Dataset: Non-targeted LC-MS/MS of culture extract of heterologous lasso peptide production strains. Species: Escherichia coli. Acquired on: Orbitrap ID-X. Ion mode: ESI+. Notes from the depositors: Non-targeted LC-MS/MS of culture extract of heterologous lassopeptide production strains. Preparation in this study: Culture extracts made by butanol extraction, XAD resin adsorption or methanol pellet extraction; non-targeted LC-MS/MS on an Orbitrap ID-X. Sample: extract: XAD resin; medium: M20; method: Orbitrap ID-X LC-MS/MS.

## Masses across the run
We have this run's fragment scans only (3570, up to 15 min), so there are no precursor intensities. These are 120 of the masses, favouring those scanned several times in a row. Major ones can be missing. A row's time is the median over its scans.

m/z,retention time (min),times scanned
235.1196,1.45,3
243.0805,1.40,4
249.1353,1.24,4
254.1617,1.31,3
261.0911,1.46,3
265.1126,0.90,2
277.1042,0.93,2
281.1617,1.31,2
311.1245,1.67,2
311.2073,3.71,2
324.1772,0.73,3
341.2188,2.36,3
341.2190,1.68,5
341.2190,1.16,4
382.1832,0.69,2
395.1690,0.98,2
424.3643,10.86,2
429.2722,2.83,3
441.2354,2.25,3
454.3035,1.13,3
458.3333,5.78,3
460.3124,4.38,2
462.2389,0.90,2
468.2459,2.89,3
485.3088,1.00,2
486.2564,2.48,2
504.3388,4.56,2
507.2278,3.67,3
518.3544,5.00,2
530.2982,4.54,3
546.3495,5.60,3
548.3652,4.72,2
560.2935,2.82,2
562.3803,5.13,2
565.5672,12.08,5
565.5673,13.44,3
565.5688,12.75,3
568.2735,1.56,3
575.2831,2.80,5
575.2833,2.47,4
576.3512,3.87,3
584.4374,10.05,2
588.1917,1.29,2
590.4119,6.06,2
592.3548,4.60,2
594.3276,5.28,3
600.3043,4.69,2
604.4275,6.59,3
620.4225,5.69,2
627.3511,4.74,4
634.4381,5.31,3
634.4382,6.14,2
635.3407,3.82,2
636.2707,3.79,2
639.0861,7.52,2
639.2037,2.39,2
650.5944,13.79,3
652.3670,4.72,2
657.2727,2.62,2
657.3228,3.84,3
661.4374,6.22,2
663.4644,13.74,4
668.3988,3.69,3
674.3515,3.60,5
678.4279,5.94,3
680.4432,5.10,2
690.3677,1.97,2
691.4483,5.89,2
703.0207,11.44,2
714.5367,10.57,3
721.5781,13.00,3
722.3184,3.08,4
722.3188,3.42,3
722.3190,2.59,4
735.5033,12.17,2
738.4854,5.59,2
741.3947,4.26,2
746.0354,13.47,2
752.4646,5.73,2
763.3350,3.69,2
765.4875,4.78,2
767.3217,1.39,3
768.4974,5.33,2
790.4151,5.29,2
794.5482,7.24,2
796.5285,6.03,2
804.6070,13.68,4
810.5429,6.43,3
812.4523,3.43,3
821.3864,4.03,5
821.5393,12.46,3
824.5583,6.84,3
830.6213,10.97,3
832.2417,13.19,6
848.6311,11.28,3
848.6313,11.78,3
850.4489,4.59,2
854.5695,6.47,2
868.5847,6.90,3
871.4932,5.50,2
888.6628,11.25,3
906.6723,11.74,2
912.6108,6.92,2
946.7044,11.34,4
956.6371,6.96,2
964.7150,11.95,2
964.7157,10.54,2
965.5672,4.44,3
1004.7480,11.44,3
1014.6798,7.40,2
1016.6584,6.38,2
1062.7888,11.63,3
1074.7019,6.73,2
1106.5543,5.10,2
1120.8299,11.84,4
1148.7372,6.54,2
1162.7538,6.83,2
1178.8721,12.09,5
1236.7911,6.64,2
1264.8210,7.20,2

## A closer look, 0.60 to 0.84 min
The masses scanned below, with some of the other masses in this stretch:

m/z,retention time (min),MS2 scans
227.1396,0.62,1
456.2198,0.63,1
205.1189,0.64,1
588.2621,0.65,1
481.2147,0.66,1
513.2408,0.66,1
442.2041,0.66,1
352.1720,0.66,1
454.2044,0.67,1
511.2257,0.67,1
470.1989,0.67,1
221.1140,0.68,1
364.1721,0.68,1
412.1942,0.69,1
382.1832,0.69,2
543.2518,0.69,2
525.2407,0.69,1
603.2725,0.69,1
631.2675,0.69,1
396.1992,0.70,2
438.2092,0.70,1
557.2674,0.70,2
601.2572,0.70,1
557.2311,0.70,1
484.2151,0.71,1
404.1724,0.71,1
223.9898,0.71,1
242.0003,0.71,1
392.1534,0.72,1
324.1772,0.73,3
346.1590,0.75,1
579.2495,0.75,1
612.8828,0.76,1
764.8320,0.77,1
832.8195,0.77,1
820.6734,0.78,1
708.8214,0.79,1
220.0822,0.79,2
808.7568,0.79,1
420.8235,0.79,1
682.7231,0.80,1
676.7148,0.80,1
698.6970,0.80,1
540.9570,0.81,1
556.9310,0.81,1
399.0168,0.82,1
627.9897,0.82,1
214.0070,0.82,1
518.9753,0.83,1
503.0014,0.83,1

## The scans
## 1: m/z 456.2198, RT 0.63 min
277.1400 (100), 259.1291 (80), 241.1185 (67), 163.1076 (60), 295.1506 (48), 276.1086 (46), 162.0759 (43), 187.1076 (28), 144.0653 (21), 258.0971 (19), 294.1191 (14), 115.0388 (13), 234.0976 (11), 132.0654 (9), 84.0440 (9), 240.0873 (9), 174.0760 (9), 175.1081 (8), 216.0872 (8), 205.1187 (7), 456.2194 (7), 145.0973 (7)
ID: C17H34N3O11+; most likely C17H33N3O11 as [M+H]+. No structure assigned. Likely class: Organooxygen compounds.
Annotated peaks: 456.2194: C17H34N3O11+ precursor; 295.1506: C11H23N2O7+; 294.1191: C11H20NO8+; 277.1400: C11H21N2O6+; 276.1086: C11H18NO7+; 259.1291: C11H19N2O5+; 241.1185: C11H17N2O4+; 240.0873: C11H14NO5+; 234.0976: C9H16NO6+; 216.0872: C9H14NO5+; 205.1187: C8H17N2O4+; 187.1076: C8H15N2O3+; 175.1081: C7H15N2O3+; 174.0760: C7H12NO4+; 163.1076: C6H15N2O3+; 162.0759: C6H12NO4+; 145.0973: C6H13N2O2+; 144.0653: C6H10NO3+; 132.0654: C5H10NO3+; 115.0388: C5H7O3+; 84.0440: C4H6NO+

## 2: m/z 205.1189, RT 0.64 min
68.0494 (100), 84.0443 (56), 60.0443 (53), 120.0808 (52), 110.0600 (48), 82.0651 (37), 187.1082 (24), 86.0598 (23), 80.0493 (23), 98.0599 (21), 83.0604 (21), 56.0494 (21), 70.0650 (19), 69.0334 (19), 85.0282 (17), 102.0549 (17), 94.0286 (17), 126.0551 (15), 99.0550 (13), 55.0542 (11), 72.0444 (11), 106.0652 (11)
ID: The ion is C8H17N2O4+.
Annotated peaks: 187.1082: C8H15N2O3+ (H2O lost); 126.0551: C6H8NO2+; 110.0600: C6H8NO+; 106.0652: C7H8N+; 102.0549: C4H8NO2+; 99.0550: C4H7N2O+; 98.0599: C5H8NO+; 94.0286: C5H4NO+; 86.0598: C4H8NO+; 85.0282: C4H5O2+; 84.0443: C4H6NO+; 83.0604: C4H7N2+; 82.0651: C5H8N+; 80.0493: C5H6N+; 72.0444: C3H6NO+; 70.0650: C4H8N+; 69.0334: C4H5O+; 68.0494: C4H6N+; 60.0443: C2H6NO+; 56.0494: C3H6N+; 55.0542: C4H7+

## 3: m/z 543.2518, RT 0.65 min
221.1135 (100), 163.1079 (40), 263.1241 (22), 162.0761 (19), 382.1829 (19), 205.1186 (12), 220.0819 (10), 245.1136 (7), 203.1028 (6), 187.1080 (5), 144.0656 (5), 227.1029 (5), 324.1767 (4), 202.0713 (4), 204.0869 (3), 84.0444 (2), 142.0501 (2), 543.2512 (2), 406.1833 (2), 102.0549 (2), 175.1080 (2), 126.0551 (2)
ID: C20H39N4O13+; most likely C20H38N4O13 as [M+H]+. No structure assigned. Likely class: Organooxygen compounds.
Annotated peaks: 543.2512: C20H39N4O13+ precursor; 382.1829: C14H28N3O9+; 263.1241: C10H19N2O6+; 245.1136: C10H17N2O5+; 227.1029: C10H15N2O4+; 221.1135: C8H17N2O5+; 220.0819: C8H14NO6+; 205.1186: C8H17N2O4+; 203.1028: C8H15N2O4+; 187.1080: C8H15N2O3+; 163.1079: C6H15N2O3+; 162.0761: C6H12NO4+; 144.0656: C6H10NO3+

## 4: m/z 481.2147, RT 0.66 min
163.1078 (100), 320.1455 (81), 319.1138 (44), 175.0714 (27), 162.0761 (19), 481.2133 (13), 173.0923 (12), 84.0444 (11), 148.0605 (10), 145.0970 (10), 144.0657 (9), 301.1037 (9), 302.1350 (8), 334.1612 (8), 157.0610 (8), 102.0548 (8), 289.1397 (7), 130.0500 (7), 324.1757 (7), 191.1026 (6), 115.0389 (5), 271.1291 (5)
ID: C18H33N4O11+; most likely C18H32N4O11 as [M+H]+. No structure assigned.
Annotated peaks: 481.2133: C18H33N4O11+ precursor; 334.1612: C13H24N3O7+; 324.1757: C12H26N3O7+; 320.1455: C12H22N3O7+; 319.1138: C12H19N2O8+; 302.1350: C12H20N3O6+; 301.1037: C12H17N2O7+; 289.1397: C12H21N2O6+; 271.1291: C12H19N2O5+; 191.1026: C7H15N2O4+; 175.0714: C6H11N2O4+; 173.0923: C7H13N2O3+; 163.1078: C6H15N2O3+; 162.0761: C6H12NO4+; 157.0610: C6H9N2O3+; 148.0605: C5H10NO4+; 145.0970: C6H13N2O2+; 144.0657: C6H10NO3+; 130.0500: C5H8NO3+; 115.0389: C5H7O3+; 102.0548: C4H8NO2+; 84.0444: C4H6NO+

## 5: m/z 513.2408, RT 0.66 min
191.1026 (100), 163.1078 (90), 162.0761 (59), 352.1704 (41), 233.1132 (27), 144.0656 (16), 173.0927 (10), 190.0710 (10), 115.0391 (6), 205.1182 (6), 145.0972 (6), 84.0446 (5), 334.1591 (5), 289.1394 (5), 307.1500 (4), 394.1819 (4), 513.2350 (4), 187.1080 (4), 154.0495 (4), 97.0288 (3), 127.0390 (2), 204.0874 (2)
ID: C19H37N4O12+; most likely C19H36N4O12 as [M+H]+. No structure assigned. Likely class: Organooxygen compounds.
Annotated peaks: 513.2350: C19H37N4O12+ precursor; 394.1819: C15H28N3O9+; 352.1704: C13H26N3O8+; 307.1500: C12H23N2O7+; 289.1394: C12H21N2O6+; 233.1132: C9H17N2O5+; 205.1182: C8H17N2O4+; 191.1026: C7H15N2O4+; 190.0710: C7H12NO5+; 173.0927: C7H13N2O3+; 163.1078: C6H15N2O3+; 162.0761: C6H12NO4+; 145.0972: C6H13N2O2+; 144.0656: C6H10NO3+; 115.0391: C5H7O3+; 84.0446: C4H6NO+

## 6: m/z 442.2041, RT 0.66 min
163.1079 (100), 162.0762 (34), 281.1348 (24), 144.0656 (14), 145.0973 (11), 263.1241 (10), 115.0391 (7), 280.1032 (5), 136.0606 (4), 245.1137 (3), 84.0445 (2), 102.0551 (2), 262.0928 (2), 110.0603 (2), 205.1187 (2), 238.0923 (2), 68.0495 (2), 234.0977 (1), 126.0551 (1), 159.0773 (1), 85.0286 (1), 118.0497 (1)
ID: C16H32N3O11+; most likely C16H31N3O11 as [M+H]+. No structure assigned. Likely class: Organooxygen compounds.
Annotated peaks: 281.1348: C10H21N2O7+; 280.1032: C10H18NO8+; 263.1241: C10H19N2O6+; 163.1079: C6H15N2O3+; 162.0762: C6H12NO4+; 145.0973: C6H13N2O2+; 144.0656: C6H10NO3+; 136.0606: C4H10NO4+; 115.0391: C5H7O3+

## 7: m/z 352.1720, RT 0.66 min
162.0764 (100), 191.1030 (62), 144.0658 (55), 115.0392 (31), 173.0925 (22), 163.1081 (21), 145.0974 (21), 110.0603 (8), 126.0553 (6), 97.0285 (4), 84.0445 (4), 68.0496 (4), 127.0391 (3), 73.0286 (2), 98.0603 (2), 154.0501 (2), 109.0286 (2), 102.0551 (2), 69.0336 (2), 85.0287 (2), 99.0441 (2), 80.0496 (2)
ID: C13H26N3O8+; most likely C13H25N3O8 as [M+H]+. No structure assigned. Likely class: Organooxygen compounds.
Annotated peaks: 191.1030: C7H15N2O4+; 173.0925: C7H13N2O3+; 163.1081: C6H15N2O3+; 162.0764: C6H12NO4+; 145.0974: C6H13N2O2+; 144.0658: C6H10NO3+; 126.0553: C6H8NO2+; 115.0392: C5H7O3+; 110.0603: C6H8NO+

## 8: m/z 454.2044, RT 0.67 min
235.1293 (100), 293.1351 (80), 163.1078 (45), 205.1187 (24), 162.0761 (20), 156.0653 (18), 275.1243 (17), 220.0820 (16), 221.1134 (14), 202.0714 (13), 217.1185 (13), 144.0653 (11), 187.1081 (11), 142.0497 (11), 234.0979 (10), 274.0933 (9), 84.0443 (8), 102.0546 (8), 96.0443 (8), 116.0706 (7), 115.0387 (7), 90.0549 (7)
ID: C17H32N3O11+; most likely C17H31N3O11 as [M+H]+. No structure assigned.
Annotated peaks: 293.1351: C11H21N2O7+; 275.1243: C11H19N2O6+; 274.0933: C11H16NO7+; 235.1293: C9H19N2O5+; 234.0979: C9H16NO6+; 221.1134: C8H17N2O5+; 220.0820: C8H14NO6+; 217.1185: C9H17N2O4+; 205.1187: C8H17N2O4+; 202.0714: C8H12NO5+; 187.1081: C8H15N2O3+; 163.1078: C6H15N2O3+; 162.0761: C6H12NO4+; 156.0653: C7H10NO3+; 144.0653: C6H10NO3+; 142.0497: C6H8NO3+; 116.0706: C5H10NO2+; 115.0387: C5H7O3+; 102.0546: C4H8NO2+; 96.0443: C5H6NO+; 90.0549: C3H8NO2+; 84.0443: C4H6NO+
Possible structures for C17H31N3O11 [M+H]+ (probability): 3''-Oxogentamicin A2, NC1CC(N)C(OC2OC(CO)C(O)C(O)C2N)C(O)C1OC1OCC(O)C(=O)C1O 0.13; something else 0.87

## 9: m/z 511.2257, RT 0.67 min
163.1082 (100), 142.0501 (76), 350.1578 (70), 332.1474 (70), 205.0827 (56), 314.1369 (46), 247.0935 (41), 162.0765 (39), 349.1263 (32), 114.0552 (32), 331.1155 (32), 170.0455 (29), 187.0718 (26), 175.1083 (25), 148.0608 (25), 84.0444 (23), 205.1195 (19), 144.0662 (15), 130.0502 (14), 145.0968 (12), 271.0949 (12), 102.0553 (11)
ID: Ion formula probably C19H35N4O12+. This ion alone may not settle the call.
Annotated peaks: 349.1263: C16H19N3O6+•; 331.1155: C16H17N3O5+•; 271.0949: C14H13N3O3+•; 247.0935: C9H15N2O6+; 205.0827: C7H13N2O5+; 187.0718: C7H11N2O4+; 175.1083: C7H15N2O3+; 170.0455: C7H8NO4+; 163.1082: C6H15N2O3+; 162.0765: C6H12NO4+; 148.0608: C5H10NO4+; 145.0968: C6H13N2O2+; 144.0662: C6H10NO3+; 142.0501: C6H8NO3+; 130.0502: C5H8NO3+; 114.0552: C5H8NO2+; 102.0553: C4H8NO2+; 84.0444: C4H6NO+

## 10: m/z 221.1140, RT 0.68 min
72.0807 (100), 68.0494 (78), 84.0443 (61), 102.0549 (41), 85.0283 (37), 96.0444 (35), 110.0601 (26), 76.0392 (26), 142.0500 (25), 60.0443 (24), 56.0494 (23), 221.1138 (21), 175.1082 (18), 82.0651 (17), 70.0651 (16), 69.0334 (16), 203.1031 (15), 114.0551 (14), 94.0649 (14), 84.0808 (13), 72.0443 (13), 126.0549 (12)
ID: The ion is C8H17N2O5+.
Annotated peaks: 221.1138: C8H17N2O5+ precursor; 203.1031: C8H15N2O4+ (H2O lost); 175.1082: C7H15N2O3+ (CH2O2 lost); 142.0500: C6H8NO3+; 126.0549: C6H8NO2+; 114.0551: C5H8NO2+; 110.0601: C6H8NO+; 102.0549: C4H8NO2+; 96.0444: C5H6NO+; 94.0649: C6H8N+; 85.0283: C4H5O2+; 84.0808: C5H10N+; 84.0443: C4H6NO+; 82.0651: C5H8N+; 76.0392: C2H6NO2+; 72.0807: C4H10N+; 72.0443: C3H6NO+; 70.0651: C4H8N+; 69.0334: C4H5O+; 68.0494: C4H6N+; 60.0443: C2H6NO+; 56.0494: C3H6N+

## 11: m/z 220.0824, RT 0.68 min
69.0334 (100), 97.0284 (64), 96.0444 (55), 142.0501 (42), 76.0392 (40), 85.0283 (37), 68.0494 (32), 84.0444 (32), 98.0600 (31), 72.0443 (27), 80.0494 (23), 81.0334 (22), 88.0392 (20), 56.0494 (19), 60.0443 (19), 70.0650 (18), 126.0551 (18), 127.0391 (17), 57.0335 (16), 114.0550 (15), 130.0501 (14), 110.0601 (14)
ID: The ion is C8H14NO6+.
Annotated peaks: 142.0501: C6H8NO3+ (C2H6O3 lost); 130.0501: C5H8NO3+ (C3H6O3 lost); 127.0391: C6H7O3+ (C2H7NO3 lost); 126.0551: C6H8NO2+ (C2H6O4 lost); 114.0550: C5H8NO2+; 110.0601: C6H8NO+; 98.0600: C5H8NO+; 97.0284: C5H5O2+; 96.0444: C5H6NO+; 88.0392: C3H6NO2+; 85.0283: C4H5O2+; 84.0444: C4H6NO+; 81.0334: C5H5O+; 80.0494: C5H6N+; 76.0392: C2H6NO2+; 72.0443: C3H6NO+; 70.0650: C4H8N+; 69.0334: C4H5O+; 68.0494: C4H6N+; 60.0443: C2H6NO+; 57.0335: C3H5O+; 56.0494: C3H6N+

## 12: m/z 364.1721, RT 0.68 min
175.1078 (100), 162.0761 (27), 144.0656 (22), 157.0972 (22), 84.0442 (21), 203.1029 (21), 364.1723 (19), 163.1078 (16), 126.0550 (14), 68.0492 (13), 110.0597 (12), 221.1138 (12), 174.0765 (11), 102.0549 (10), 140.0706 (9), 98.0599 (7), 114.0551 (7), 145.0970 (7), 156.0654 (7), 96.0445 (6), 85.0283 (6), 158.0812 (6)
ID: Ion formula probably C14H26N3O8+.
Annotated peaks: 364.1723: C14H26N3O8+ precursor; 221.1138: C8H17N2O5+; 203.1029: C8H15N2O4+; 175.1078: C7H15N2O3+; 174.0765: C7H12NO4+; 163.1078: C6H15N2O3+; 162.0761: C6H12NO4+; 158.0812: C7H12NO3+; 157.0972: C7H13N2O2+; 156.0654: C7H10NO3+; 145.0970: C6H13N2O2+; 144.0656: C6H10NO3+; 140.0706: C7H10NO2+; 126.0550: C6H8NO2+; 114.0551: C5H8NO2+; 110.0597: C6H8NO+; 102.0549: C4H8NO2+; 98.0599: C5H8NO+; 96.0445: C5H6NO+; 85.0283: C4H5O2+; 84.0442: C4H6NO+; 68.0492: C4H6N+

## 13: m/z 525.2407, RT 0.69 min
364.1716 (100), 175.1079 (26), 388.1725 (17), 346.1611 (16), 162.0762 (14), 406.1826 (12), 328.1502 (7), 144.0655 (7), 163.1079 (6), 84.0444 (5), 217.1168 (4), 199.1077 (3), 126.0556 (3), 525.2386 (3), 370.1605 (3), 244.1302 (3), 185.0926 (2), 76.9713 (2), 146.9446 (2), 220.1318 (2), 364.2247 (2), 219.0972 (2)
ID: The ion is C20H37N4O12+. This ion alone may not settle the call.
Annotated peaks: 525.2386: C20H37N4O12+ precursor; 406.1826: C16H28N3O9+; 388.1725: C16H26N3O8+; 364.1716: C14H26N3O8+; 346.1611: C14H24N3O7+; 328.1502: C14H22N3O6+; 175.1079: C7H15N2O3+; 163.1079: C6H15N2O3+; 162.0762: C6H12NO4+; 144.0655: C6H10NO3+; 84.0444: C4H6NO+

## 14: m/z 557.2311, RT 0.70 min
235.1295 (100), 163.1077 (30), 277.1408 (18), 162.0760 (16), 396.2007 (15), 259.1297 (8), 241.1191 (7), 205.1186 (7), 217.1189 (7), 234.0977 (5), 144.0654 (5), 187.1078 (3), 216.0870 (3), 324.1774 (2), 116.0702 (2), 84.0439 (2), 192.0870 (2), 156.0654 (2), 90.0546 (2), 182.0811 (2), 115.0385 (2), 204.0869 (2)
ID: Tentative formulas, best first: C20H37N4O14+, score 0.39. By mass alone: 163.1077 C6H15N2O3+.

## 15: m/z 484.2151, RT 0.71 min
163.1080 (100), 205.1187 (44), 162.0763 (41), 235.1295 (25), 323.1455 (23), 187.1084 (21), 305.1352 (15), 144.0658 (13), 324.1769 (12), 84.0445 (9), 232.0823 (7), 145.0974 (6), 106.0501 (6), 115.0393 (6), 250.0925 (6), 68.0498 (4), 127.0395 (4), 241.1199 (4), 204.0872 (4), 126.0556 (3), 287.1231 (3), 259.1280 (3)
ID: C18H34N3O12+; most likely C18H33N3O12 as [M+H]+. No structure assigned. Likely class: Organooxygen compounds.
Annotated peaks: 324.1769: C12H26N3O7+; 323.1455: C12H23N2O8+; 305.1352: C12H21N2O7+; 250.0925: C9H16NO7+; 235.1295: C9H19N2O5+; 232.0823: C9H14NO6+; 205.1187: C8H17N2O4+; 187.1084: C8H15N2O3+; 163.1080: C6H15N2O3+; 162.0763: C6H12NO4+; 145.0974: C6H13N2O2+; 144.0658: C6H10NO3+; 127.0395: C6H7O3+; 115.0393: C5H7O3+; 106.0501: C3H8NO3+; 84.0445: C4H6NO+; 68.0498: C4H6N+

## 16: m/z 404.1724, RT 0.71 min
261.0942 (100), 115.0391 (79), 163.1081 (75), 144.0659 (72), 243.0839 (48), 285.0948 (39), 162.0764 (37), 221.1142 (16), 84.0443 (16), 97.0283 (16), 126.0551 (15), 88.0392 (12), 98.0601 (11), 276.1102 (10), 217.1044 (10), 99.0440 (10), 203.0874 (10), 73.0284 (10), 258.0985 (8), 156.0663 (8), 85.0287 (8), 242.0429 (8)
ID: By mass alone: 163.1081 C6H15N2O3+, 162.0764 C6H12NO4+, 144.0659 C6H10NO3+, 126.0551 C6H8NO2+, 115.0391 C5H7O3+, 99.0440 C5H7O2+, 98.0601 C5H8NO+, 97.0283 C5H5O2+, 88.0392 C3H6NO2+, 85.0287 C4H5O2+, 84.0443 C4H6NO+, 73.0284 C3H5O2+. Commonly read as 84.0443 (glutamate or glutamine fragment), though other structures fit.

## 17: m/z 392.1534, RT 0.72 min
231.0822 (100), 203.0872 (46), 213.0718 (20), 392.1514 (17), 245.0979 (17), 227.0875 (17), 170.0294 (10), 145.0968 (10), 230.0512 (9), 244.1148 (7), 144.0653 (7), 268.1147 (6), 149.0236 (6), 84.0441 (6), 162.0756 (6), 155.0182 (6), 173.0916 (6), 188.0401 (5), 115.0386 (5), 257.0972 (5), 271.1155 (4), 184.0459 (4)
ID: By mass alone: 173.0916 C7H13N2O3+, 145.0968 C6H13N2O2+, 144.0653 C6H10NO3+, 115.0386 C5H7O3+, 84.0441 C4H6NO+.

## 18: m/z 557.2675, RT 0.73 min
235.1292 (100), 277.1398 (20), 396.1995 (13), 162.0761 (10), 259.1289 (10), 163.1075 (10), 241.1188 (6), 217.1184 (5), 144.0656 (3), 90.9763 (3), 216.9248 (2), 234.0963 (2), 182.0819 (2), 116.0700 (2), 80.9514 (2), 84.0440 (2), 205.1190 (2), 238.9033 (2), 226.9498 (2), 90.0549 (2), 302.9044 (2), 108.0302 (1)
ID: C21H41N4O13+; most likely C21H40N4O13 as [M+H]+. No structure assigned. Likely class: Organooxygen compounds.
Annotated peaks: 277.1398: C11H21N2O6+; 259.1289: C11H19N2O5+; 241.1188: C11H17N2O4+; 235.1292: C9H19N2O5+; 217.1184: C9H17N2O4+; 163.1075: C6H15N2O3+; 162.0761: C6H12NO4+

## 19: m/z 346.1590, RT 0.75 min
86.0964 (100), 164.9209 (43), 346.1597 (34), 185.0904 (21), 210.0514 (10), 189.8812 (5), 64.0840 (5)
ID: Tentatively NC1CC(N)C(OC2OC(CO)C(N)C(O)C2O)C(O)C1O or a related isomer (C12H25N3O7, [M+Na]+). Likely class: Organooxygen compounds. This ion alone may not settle the call.
Annotated peaks: 346.1597: C12H25N3NaO7+ precursor; 185.0904: C6H14N2NaO3+; 86.0964: C5H12N+

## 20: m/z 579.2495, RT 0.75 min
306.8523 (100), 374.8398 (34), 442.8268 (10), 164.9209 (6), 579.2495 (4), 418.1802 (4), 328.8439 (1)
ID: Comes out with scan 18, and together they fit one molecule, C21H40N4O13, as [M+H]+ there and [M+Na]+ here. The ion is then C21H40N4NaO13+.

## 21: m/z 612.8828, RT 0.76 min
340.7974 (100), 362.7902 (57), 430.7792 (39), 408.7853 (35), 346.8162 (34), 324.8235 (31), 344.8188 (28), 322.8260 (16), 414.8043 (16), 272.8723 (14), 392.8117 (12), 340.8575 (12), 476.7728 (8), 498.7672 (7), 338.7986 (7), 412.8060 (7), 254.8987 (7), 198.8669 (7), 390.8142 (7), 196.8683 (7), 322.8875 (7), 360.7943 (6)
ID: Reads as inorganic or metal-containing ion.

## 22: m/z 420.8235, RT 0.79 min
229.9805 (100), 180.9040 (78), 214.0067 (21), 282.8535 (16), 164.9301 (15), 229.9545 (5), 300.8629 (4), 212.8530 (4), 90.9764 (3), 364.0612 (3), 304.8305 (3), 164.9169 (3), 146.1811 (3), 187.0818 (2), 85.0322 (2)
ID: Reads as inorganic or metal-containing ion.

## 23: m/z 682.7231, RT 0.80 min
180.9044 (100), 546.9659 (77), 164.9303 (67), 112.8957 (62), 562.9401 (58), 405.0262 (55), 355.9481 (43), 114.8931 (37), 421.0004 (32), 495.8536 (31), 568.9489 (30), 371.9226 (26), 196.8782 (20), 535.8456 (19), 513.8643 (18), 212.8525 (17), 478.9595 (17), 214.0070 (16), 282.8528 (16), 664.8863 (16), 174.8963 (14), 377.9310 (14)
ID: Reads as inorganic or metal-containing ion.

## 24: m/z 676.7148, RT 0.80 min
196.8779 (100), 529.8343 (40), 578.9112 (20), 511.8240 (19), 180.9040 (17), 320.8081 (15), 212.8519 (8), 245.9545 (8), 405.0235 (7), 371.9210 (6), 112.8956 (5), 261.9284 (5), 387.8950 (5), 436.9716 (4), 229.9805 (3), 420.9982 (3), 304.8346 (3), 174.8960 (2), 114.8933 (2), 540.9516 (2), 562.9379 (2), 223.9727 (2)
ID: Reads as inorganic or metal-containing ion.

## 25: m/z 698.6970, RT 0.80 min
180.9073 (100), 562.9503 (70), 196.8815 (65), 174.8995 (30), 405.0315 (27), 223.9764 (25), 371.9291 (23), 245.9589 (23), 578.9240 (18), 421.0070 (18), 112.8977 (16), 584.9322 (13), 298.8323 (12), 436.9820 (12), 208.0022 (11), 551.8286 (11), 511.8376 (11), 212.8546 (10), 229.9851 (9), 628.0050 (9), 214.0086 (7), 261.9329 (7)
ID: Reads as inorganic or metal-containing ion.

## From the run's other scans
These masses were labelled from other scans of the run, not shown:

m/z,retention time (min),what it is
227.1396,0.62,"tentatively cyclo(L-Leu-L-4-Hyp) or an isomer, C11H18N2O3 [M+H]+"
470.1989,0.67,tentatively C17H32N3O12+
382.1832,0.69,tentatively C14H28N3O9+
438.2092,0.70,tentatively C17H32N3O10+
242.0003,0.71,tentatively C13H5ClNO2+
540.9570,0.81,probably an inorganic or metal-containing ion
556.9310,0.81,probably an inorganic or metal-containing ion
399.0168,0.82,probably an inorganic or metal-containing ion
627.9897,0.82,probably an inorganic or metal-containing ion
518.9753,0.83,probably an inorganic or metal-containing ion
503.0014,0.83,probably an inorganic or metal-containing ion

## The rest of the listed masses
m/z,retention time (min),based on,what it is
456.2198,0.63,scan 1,probably C17H33N3O11 [M+H]+
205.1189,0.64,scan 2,C8H17N2O4+
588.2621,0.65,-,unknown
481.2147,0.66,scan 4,probably C18H32N4O11 [M+H]+
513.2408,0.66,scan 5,probably C19H36N4O12 [M+H]+
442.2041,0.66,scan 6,probably C16H31N3O11 [M+H]+
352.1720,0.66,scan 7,probably C13H25N3O8 [M+H]+
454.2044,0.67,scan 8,probably C17H31N3O11 [M+H]+
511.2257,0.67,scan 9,tentatively C19H35N4O12+
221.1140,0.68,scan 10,C8H17N2O5+
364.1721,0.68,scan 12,tentatively C14H26N3O8+
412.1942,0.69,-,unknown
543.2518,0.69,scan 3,probably C20H38N4O13 [M+H]+
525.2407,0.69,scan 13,probably C20H37N4O12+
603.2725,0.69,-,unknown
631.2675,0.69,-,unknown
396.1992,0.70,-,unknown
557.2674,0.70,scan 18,probably C21H40N4O13 [M+H]+
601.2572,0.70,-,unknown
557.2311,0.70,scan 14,unknown
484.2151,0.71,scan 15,probably C18H33N3O12 [M+H]+
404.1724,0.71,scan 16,unknown
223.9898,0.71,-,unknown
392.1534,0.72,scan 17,unknown
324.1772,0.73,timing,probably [M+H]+ of the molecule that gives 346.1590 (tentatively NC1CC(N)C(OC2OC(CO)C(N)C(O)C2O)C(O)C1O or an isomer)
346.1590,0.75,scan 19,"tentatively NC1CC(N)C(OC2OC(CO)C(N)C(O)C2O)C(O)C1O or an isomer, C12H25N3O7 [M+Na]+"
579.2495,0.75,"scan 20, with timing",probably [M+Na]+ of the molecule that gives 557.2674 (C21H40N4O13)
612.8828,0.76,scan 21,probably an inorganic or metal-containing ion
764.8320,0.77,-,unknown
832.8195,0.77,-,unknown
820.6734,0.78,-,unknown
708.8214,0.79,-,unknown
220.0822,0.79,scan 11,C8H14NO6+
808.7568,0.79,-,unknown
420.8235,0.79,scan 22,probably an inorganic or metal-containing ion
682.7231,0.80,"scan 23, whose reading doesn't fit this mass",unknown
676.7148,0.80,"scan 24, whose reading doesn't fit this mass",unknown
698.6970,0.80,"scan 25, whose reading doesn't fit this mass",unknown
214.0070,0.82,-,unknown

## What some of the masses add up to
- At 0.70 min, 2 masses probably come from one molecule, C21H40N4O13: 557.2674 [M+H]+ and 579.2495 [M+Na]+.
- At 0.75 min, 2 masses probably come from one molecule, tentatively NC1CC(N)C(OC2OC(CO)C(N)C(O)C2O)C(O)C1O or an isomer (C12H25N3O7): 346.1590 [M+Na]+ and 324.1772 [M+H]+.